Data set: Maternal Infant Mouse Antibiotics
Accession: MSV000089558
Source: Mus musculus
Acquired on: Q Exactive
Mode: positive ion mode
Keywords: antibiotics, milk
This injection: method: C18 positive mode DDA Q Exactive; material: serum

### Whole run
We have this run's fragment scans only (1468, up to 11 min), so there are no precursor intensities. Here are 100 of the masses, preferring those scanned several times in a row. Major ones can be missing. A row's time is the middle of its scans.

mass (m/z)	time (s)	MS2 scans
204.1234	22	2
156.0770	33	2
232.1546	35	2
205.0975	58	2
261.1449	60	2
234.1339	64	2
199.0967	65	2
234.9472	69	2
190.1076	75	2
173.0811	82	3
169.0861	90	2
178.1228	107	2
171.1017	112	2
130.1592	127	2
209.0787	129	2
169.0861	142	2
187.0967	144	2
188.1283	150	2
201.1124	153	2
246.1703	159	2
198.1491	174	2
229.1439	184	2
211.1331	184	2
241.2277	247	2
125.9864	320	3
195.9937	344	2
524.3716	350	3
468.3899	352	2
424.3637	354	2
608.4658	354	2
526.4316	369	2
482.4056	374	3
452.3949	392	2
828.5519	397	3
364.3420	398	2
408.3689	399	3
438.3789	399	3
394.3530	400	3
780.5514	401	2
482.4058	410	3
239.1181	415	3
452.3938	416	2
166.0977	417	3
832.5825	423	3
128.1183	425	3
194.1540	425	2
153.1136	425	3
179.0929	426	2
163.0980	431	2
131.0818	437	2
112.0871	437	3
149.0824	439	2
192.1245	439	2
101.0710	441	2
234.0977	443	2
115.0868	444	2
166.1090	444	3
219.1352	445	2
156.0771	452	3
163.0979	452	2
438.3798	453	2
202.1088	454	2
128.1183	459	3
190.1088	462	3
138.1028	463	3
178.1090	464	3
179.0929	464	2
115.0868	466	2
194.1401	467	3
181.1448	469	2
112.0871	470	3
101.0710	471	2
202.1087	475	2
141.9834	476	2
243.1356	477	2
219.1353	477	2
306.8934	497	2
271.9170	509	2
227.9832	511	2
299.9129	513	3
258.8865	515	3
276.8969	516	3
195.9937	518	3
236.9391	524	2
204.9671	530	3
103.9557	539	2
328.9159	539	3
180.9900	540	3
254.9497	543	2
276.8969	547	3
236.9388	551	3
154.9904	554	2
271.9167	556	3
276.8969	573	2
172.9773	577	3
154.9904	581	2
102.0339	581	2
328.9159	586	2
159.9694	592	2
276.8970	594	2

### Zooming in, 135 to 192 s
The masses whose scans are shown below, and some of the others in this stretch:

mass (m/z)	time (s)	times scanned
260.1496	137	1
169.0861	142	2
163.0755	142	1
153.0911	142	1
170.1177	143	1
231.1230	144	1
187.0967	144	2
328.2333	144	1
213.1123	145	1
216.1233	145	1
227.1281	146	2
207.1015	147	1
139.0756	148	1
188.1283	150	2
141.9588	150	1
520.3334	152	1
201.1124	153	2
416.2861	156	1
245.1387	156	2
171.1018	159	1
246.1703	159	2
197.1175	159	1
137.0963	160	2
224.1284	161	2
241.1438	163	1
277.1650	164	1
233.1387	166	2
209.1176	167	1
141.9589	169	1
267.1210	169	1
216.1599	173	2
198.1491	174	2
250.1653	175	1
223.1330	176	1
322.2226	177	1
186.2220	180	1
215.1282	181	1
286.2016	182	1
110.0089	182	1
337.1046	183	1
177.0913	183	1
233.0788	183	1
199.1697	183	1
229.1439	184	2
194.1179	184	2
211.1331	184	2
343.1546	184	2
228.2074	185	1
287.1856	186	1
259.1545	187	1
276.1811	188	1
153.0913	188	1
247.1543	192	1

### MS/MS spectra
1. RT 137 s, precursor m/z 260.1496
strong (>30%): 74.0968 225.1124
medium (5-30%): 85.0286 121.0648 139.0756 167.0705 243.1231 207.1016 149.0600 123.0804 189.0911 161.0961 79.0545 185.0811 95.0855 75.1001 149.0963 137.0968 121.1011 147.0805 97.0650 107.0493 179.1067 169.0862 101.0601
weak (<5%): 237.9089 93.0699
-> Composition C12H22NO5+; not identified further. Estimated probability 1.00.
Peak assignments: 243.1231 C12H19O5+; 225.1124 C12H17O4+; 207.1016 C12H15O3+; 189.0911 C12H13O2+; 185.0811 C9H13O4+; 179.1067 C11H15O2+; 169.0862 C9H13O3+; 167.0705 C9H11O3+; 161.0961 C11H13O+; 149.0963 C10H13O+; 149.0600 C9H9O2+; 147.0805 C10H11O+; 139.0756 C8H11O2+; 137.0968 C9H13O+; 123.0804 C8H11O+; 121.1011 C9H13+; 121.0648 C8H9O+; 107.0493 C7H7O+; 101.0601 C5H9O2+; 97.0650 C6H9O+; 95.0855 C7H11+; 93.0699 C7H9+; 85.0286 C4H5O2+; 79.0545 C6H7+

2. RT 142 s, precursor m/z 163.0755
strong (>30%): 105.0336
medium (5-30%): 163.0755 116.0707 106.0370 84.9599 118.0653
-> Composition C10H11O2+; not identified further. Estimated probability 1.00.
Peak assignments: 163.0755 C10H11O2+ (precursor); 105.0336 C7H5O+
Candidates for C10H10O2 [M+H]+, with the chance of each: Benzoylacetone, CC(=O)CC(=O)c1ccccc1, p=30%; Allyl benzoate, C=CCOC(=O)c1ccccc1, p=10%; other, p=60%

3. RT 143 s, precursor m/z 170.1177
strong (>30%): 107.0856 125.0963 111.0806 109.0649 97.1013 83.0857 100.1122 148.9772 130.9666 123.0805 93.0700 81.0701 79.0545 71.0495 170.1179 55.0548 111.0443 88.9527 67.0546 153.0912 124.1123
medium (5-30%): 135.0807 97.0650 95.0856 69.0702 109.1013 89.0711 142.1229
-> Composition C9H16NO2+; not identified further. Estimated probability 1.00.
Peak assignments: 170.1179 C9H16NO2+ (precursor); 153.0912 C9H13O2+; 135.0807 C9H11O+; 125.0963 C8H13O+; 123.0805 C8H11O+; 111.0806 C7H11O+; 111.0443 C6H7O2+; 109.1013 C8H13+; 109.0649 C7H9O+; 107.0856 C8H11+; 97.1013 C7H13+; 97.0650 C6H9O+; 95.0856 C7H11+; 93.0700 C7H9+; 83.0857 C6H11+; 81.0701 C6H9+; 79.0545 C6H7+; 71.0495 C4H7O+; 69.0702 C5H9+; 67.0546 C5H7+; 55.0548 C4H7+

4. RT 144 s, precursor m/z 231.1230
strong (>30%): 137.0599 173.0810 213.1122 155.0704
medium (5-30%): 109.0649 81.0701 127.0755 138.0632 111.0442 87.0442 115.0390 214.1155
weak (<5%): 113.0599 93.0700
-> Ion formula probably C11H19O5+. Estimated probability 0.82.
Peak assignments: 213.1122 C11H17O4+; 173.0810 C8H13O4+; 155.0704 C8H11O3+; 137.0599 C8H9O2+; 127.0755 C7H11O2+; 115.0390 C5H7O3+; 113.0599 C6H9O2+; 111.0442 C6H7O2+; 109.0649 C7H9O+; 93.0700 C7H9+; 87.0442 C4H7O2+; 81.0701 C6H9+

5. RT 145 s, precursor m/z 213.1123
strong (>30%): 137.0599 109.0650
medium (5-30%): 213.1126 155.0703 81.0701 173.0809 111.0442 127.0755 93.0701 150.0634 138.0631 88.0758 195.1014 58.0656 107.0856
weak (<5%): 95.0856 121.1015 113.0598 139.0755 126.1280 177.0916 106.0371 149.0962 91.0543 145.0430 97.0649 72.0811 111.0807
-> Composition C11H17O4+; not identified further. Estimated probability 0.99.
Peak assignments: 213.1126 C11H17O4+ (precursor); 195.1014 C11H15O3+; 177.0916 C11H13O2+; 173.0809 C8H13O4+; 155.0703 C8H11O3+; 149.0962 C10H13O+; 139.0755 C8H11O2+; 137.0599 C8H9O2+; 127.0755 C7H11O2+; 121.1015 C9H13+; 113.0598 C6H9O2+; 111.0807 C7H11O+; 111.0442 C6H7O2+; 109.0650 C7H9O+; 107.0856 C8H11+; 97.0649 C6H9O+; 95.0856 C7H11+; 93.0701 C7H9+; 91.0543 C7H7+; 81.0701 C6H9+

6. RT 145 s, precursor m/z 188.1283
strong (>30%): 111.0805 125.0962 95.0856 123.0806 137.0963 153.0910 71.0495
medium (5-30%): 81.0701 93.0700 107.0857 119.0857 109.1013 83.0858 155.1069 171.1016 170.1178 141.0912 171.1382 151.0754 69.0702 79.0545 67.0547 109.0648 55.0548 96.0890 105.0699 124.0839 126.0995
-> Likely formula C9H14O3 ([M+NH4]+, ion C9H18NO3+). Estimated probability 0.91.
Peak assignments: 171.1016 C9H15O3+; 170.1178 C9H16NO2+; 153.0910 C9H13O2+; 141.0912 C8H13O2+; 125.0962 C8H13O+; 123.0806 C8H11O+; 111.0805 C7H11O+; 109.1013 C8H13+; 109.0648 C7H9O+; 107.0857 C8H11+; 105.0699 C8H9+; 95.0856 C7H11+; 93.0700 C7H9+; 83.0858 C6H11+; 81.0701 C6H9+; 79.0545 C6H7+; 71.0495 C4H7O+; 69.0702 C5H9+; 67.0547 C5H7+; 55.0548 C4H7+

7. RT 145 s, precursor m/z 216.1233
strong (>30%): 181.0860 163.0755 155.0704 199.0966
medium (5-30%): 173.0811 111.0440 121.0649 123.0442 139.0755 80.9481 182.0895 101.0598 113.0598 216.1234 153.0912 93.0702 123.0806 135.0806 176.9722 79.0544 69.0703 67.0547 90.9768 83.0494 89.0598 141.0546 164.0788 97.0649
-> Composition C10H18NO4+; not identified further. Estimated probability 1.00.
Peak assignments: 216.1234 C10H18NO4+ (precursor); 199.0966 C10H15O4+; 181.0860 C10H13O3+; 173.0811 C8H13O4+; 163.0755 C10H11O2+; 155.0704 C8H11O3+; 153.0912 C9H13O2+; 141.0546 C7H9O3+; 139.0755 C8H11O2+; 135.0806 C9H11O+; 123.0806 C8H11O+; 123.0442 C7H7O2+; 121.0649 C8H9O+; 113.0598 C6H9O2+; 111.0440 C6H7O2+; 101.0598 C5H9O2+; 97.0649 C6H9O+; 93.0702 C7H9+; 89.0598 C4H9O2+; 83.0494 C5H7O+; 79.0544 C6H7+; 69.0703 C5H9+; 67.0547 C5H7+

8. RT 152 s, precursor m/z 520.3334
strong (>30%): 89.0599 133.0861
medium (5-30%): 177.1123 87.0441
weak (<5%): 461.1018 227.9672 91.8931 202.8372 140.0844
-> Best structure, with high confidence: undecaethylene glycol, OCCOCCOCCOCCOCCOCCOCCOCCOCCOCCOCCO (C22H46O12, [M+NH4]+). Estimated probability 0.94. Class: Organooxygen compounds.
Peak assignments: 177.1123 C8H17O4+ (*CCOCCOCCOCCO); 133.0861 C6H13O3+ (*CCOCCOCCO); 89.0599 C4H9O2+ (*CCOCCO); 87.0441 C4H7O2+
Candidates for C22H46O12 [M+NH4]+, with the chance of each: undecaethylene glycol, OCCOCCOCCOCCOCCOCCOCCOCCOCCOCCOCCO, p=94%; other, p=6%

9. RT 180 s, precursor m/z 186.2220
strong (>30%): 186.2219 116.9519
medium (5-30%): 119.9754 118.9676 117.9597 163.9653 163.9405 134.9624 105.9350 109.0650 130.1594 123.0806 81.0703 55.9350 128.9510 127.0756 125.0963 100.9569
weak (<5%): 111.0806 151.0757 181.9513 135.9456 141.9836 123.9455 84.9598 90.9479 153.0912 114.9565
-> Ion formula probably C12H28N+. Much of the strong signal is not assigned to this ion.

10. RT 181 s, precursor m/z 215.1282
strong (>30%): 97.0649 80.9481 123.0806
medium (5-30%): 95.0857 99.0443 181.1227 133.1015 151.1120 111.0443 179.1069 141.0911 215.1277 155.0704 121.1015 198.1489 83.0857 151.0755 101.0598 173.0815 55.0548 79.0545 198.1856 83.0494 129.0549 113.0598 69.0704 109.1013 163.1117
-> Ion formula probably C11H19O4+. Estimated probability 0.56.
Peak assignments: 215.1277 C11H19O4+ (precursor); 179.1069 C11H15O2+; 173.0815 C8H13O4+; 155.0704 C8H11O3+; 151.1120 C10H15O+; 151.0755 C9H11O2+; 141.0911 C8H13O2+; 133.1015 C10H13+; 129.0549 C6H9O3+; 123.0806 C8H11O+; 121.1015 C9H13+; 113.0598 C6H9O2+; 111.0443 C6H7O2+; 109.1013 C8H13+; 101.0598 C5H9O2+; 99.0443 C5H7O2+; 97.0649 C6H9O+; 95.0857 C7H11+; 83.0857 C6H11+; 83.0494 C5H7O+; 79.0545 C6H7+; 69.0704 C5H9+; 55.0548 C4H7+

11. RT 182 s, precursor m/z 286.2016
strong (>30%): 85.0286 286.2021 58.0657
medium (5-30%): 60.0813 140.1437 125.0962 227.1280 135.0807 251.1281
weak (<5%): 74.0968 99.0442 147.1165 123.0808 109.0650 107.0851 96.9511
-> acylcarnitine; CAR 8:1; C15H27NO4; [M+H]+.
Peak assignments: 286.2021 C15H28NO4+ (precursor); 227.1280 C12H19O4+; 147.1165 C11H15+; 140.1437 C9H18N+; 135.0807 C9H11O+; 125.0962 C8H13O+; 123.0808 C8H11O+; 109.0650 C7H9O+; 107.0851 C8H11+; 99.0442 C5H7O2+; 85.0286 C4H5O2+; 74.0968 C4H12N+; 60.0813 C3H10N+; 58.0657 C3H8N+

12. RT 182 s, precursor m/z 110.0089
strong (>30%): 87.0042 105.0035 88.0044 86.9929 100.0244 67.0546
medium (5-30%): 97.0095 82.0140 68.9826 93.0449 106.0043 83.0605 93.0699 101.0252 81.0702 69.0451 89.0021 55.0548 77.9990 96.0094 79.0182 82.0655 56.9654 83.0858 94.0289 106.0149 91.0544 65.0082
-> Probably not a sample metabolite as such: magnesium adduct ion, MgC3H4NO2+. This scan alone may not settle the call. Estimated probability 0.87.

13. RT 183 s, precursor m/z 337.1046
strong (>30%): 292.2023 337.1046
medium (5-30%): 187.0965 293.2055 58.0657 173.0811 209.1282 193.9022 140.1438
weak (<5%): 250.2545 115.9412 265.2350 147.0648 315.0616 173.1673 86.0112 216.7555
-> Ion formula probably C18H18NaO5+. This scan alone may not settle the call. Much of the strong signal is not assigned to this ion.

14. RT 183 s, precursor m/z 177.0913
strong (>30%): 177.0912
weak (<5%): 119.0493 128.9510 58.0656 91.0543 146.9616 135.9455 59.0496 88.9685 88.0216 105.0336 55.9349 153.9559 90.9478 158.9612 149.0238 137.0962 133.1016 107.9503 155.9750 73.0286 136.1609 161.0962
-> Composition C11H13O2+; not identified further. This scan alone may not settle the call.

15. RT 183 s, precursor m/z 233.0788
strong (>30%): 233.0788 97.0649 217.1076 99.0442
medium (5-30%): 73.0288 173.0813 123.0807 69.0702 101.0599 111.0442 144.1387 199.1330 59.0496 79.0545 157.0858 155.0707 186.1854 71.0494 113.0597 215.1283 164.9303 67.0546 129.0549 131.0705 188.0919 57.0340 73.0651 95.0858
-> Likely formula C11H14O4 ([M+Na]+, ion C11H14NaO4+). Estimated probability 0.91. Class: Benzene and substituted derivatives. This ion alone may not settle the call.
Peak assignments: 233.0788 C11H14NaO4+ (precursor); 173.0813 C8H13O4+; 157.0858 C8H13O3+; 155.0707 C8H11O3+; 131.0705 C6H11O3+; 129.0549 C6H9O3+; 123.0807 C8H11O+; 113.0597 C6H9O2+; 111.0442 C6H7O2+; 101.0599 C5H9O2+; 99.0442 C5H7O2+; 97.0649 C6H9O+; 95.0858 C7H11+; 79.0545 C6H7+; 73.0651 C4H9O+; 73.0288 C3H5O2+; 71.0494 C4H7O+; 69.0702 C5H9+; 67.0546 C5H7+; 59.0496 C3H7O+; 57.0340 C3H5O+

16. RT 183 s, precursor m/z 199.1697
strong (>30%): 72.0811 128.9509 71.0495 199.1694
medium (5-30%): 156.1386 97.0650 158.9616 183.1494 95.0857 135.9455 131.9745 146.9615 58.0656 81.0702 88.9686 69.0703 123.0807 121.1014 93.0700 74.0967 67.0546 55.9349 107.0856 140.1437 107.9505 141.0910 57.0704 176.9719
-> Ion formula probably C12H23O2+. Much of the strong signal is not assigned to this ion.

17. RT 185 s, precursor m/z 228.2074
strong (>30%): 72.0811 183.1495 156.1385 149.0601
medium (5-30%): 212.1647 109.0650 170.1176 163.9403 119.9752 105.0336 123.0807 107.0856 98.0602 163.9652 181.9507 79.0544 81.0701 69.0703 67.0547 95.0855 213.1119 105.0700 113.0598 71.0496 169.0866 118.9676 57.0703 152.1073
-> Ion formula probably C12H26N3O+. This scan alone may not settle the call. Estimated probability 0.90.
Peak assignments: 183.1495 C10H19N2O+; 156.1385 C9H18NO+; 123.0807 C8H11O+; 109.0650 C7H9O+; 107.0856 C8H11+; 105.0700 C8H9+; 105.0336 C7H5O+; 98.0602 C5H8NO+; 95.0855 C7H11+; 81.0701 C6H9+; 79.0544 C6H7+; 72.0811 C4H10N+; 71.0496 C4H7O+; 69.0703 C5H9+; 67.0547 C5H7+; 57.0703 C4H9+

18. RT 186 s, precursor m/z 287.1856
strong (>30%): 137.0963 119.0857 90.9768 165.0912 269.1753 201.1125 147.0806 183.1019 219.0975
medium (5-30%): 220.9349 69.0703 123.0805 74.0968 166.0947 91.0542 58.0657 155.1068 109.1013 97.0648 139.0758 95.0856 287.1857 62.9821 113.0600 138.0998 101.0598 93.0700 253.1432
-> Likely formula C15H26O5 ([M+H]+, ion C15H27O5+). Estimated probability 0.76.
Peak assignments: 287.1857 C15H27O5+ (precursor); 269.1753 C15H25O4+; 253.1432 C14H21O4+; 201.1125 C10H17O4+; 183.1019 C10H15O3+; 155.1068 C9H15O2+; 147.0806 C10H11O+; 139.0758 C8H11O2+; 137.0963 C9H13O+; 123.0805 C8H11O+; 119.0857 C9H11+; 113.0600 C6H9O2+; 109.1013 C8H13+; 101.0598 C5H9O2+; 97.0648 C6H9O+; 95.0856 C7H11+; 93.0700 C7H9+; 91.0542 C7H7+; 69.0703 C5H9+

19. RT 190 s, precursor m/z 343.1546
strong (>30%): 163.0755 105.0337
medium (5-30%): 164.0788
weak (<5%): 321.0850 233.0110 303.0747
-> [M+H]+ of C20H22O5; best candidate, uncertain: Di(propylene glycol) dibenzoate, CC(COCC(C)OC(=O)c1ccccc1)OC(=O)c1ccccc1. Estimated probability 0.52. Class: Benzene and substituted derivatives. This scan alone may not settle the call.
Peak assignments: 163.0755 C10H11O2+; 105.0337 C7H5O+
Candidates for C20H22O5 [M+H]+, with the chance of each: Di(propylene glycol) dibenzoate, CC(COCC(C)OC(=O)c1ccccc1)OC(=O)c1ccccc1, p=52%; 2-(2-benzoyloxypropoxy)propyl benzoate, CC(COC(=O)c1ccccc1)OCC(C)OC(=O)c1ccccc1, p=19%; 3-(3-benzoyloxypropoxy)propyl benzoate, O=C(OCCCOCCCOC(=O)c1ccccc1)c1ccccc1, p=8%; 1-(1-benzoyloxypropoxy)propyl benzoate, CCC(OC(=O)c1ccccc1)OC(CC)OC(=O)c1ccccc1, p=4%; 2-(1-benzoyloxypropan-2-yloxy)propyl benzoate, CC(COC(=O)c1ccccc1)OC(C)COC(=O)c1ccccc1, p=4%; other, p=13%

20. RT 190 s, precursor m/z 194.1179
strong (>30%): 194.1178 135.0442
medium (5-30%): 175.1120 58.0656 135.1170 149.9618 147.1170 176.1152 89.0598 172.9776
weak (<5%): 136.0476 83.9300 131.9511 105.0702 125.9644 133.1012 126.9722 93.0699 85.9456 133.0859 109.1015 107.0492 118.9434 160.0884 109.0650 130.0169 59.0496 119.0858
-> Likely formula C11H15NO2 ([M+H]+, ion C11H16NO2+). Estimated probability 0.75.
Peak assignments: 194.1178 C11H16NO2+ (precursor); 135.1170 C10H15+; 135.0442 C8H7O2+; 133.1012 C10H13+; 119.0858 C9H11+; 109.1015 C8H13+; 109.0650 C7H9O+; 107.0492 C7H7O+; 105.0702 C8H9+; 93.0699 C7H9+; 59.0496 C3H7O+; 58.0656 C3H8N+

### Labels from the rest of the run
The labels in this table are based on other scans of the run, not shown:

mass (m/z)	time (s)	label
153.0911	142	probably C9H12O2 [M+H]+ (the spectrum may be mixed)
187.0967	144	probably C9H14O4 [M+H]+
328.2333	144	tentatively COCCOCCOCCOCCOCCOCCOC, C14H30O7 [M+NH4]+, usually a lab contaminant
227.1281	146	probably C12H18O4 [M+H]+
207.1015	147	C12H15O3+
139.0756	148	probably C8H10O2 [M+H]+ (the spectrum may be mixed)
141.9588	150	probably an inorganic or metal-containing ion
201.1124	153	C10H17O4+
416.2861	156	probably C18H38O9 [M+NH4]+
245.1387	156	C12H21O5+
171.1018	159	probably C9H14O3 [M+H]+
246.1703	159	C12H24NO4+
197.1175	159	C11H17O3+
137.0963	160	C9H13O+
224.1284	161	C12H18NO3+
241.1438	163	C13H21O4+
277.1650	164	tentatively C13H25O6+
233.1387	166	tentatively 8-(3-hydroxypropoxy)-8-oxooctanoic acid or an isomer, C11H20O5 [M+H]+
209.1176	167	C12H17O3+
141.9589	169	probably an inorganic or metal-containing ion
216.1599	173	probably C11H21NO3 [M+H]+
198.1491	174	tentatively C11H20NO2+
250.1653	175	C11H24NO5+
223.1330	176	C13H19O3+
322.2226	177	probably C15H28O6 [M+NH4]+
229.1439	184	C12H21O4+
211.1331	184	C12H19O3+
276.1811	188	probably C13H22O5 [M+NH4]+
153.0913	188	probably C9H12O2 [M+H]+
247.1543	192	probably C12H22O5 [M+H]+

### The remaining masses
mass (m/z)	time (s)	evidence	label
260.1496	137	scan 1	C12H22NO5+
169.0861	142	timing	probably [M+H-H2O]+ of the molecule that gives 187.0967 (C9H14O4)
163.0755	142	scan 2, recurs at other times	C10H11O2+ (perhaps background, or a peak's tail)
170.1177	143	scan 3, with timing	probably [M+NH4]+ of the molecule that gives 153.0911 (C9H12O2)
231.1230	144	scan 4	tentatively C11H19O5+
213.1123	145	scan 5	C11H17O4+
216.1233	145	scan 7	C10H18NO4+
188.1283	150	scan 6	probably C9H14O3 [M+NH4]+
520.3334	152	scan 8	undecaethylene glycol, C22H46O12 [M+NH4]+, usually a lab contaminant
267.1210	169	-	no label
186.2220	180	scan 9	tentatively C12H28N+ (the spectrum may be mixed)
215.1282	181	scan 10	tentatively C11H19O4+
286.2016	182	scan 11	CAR 8:1, C15H27NO4 [M+H]+
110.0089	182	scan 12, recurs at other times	probably a magnesium adduct ion (perhaps background, or a peak's tail)
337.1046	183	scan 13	tentatively C18H18NaO5+ (the spectrum may be mixed)
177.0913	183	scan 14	probably C11H13O2+
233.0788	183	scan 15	probably C11H14O4 [M+Na]+
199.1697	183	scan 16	tentatively C12H23O2+ (the spectrum may be mixed)
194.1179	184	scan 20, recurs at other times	probably C11H15NO2 [M+H]+ (perhaps background, or a peak's tail)
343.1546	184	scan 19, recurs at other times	tentatively Di(propylene glycol) dibenzoate, C20H22O5 [M+H]+, usually a lab contaminant (perhaps background, or a peak's tail)
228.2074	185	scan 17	tentatively C12H26N3O+
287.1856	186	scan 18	probably C15H26O5 [M+H]+
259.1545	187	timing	probably [M+H]+ of the molecule that gives 276.1811 (C13H22O5)

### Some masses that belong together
- At 142 s, 2 masses probably come from one molecule, C9H12O2: 153.0911 [M+H]+ and 170.1177 [M+NH4]+.
- At 144 s, 2 masses probably come from one molecule, C9H14O4: 187.0967 [M+H]+ and 169.0861 [M+H-H2O]+.
- At 188 s, 2 masses probably come from one molecule, C13H22O5: 276.1811 [M+NH4]+ and 259.1545 [M+H]+.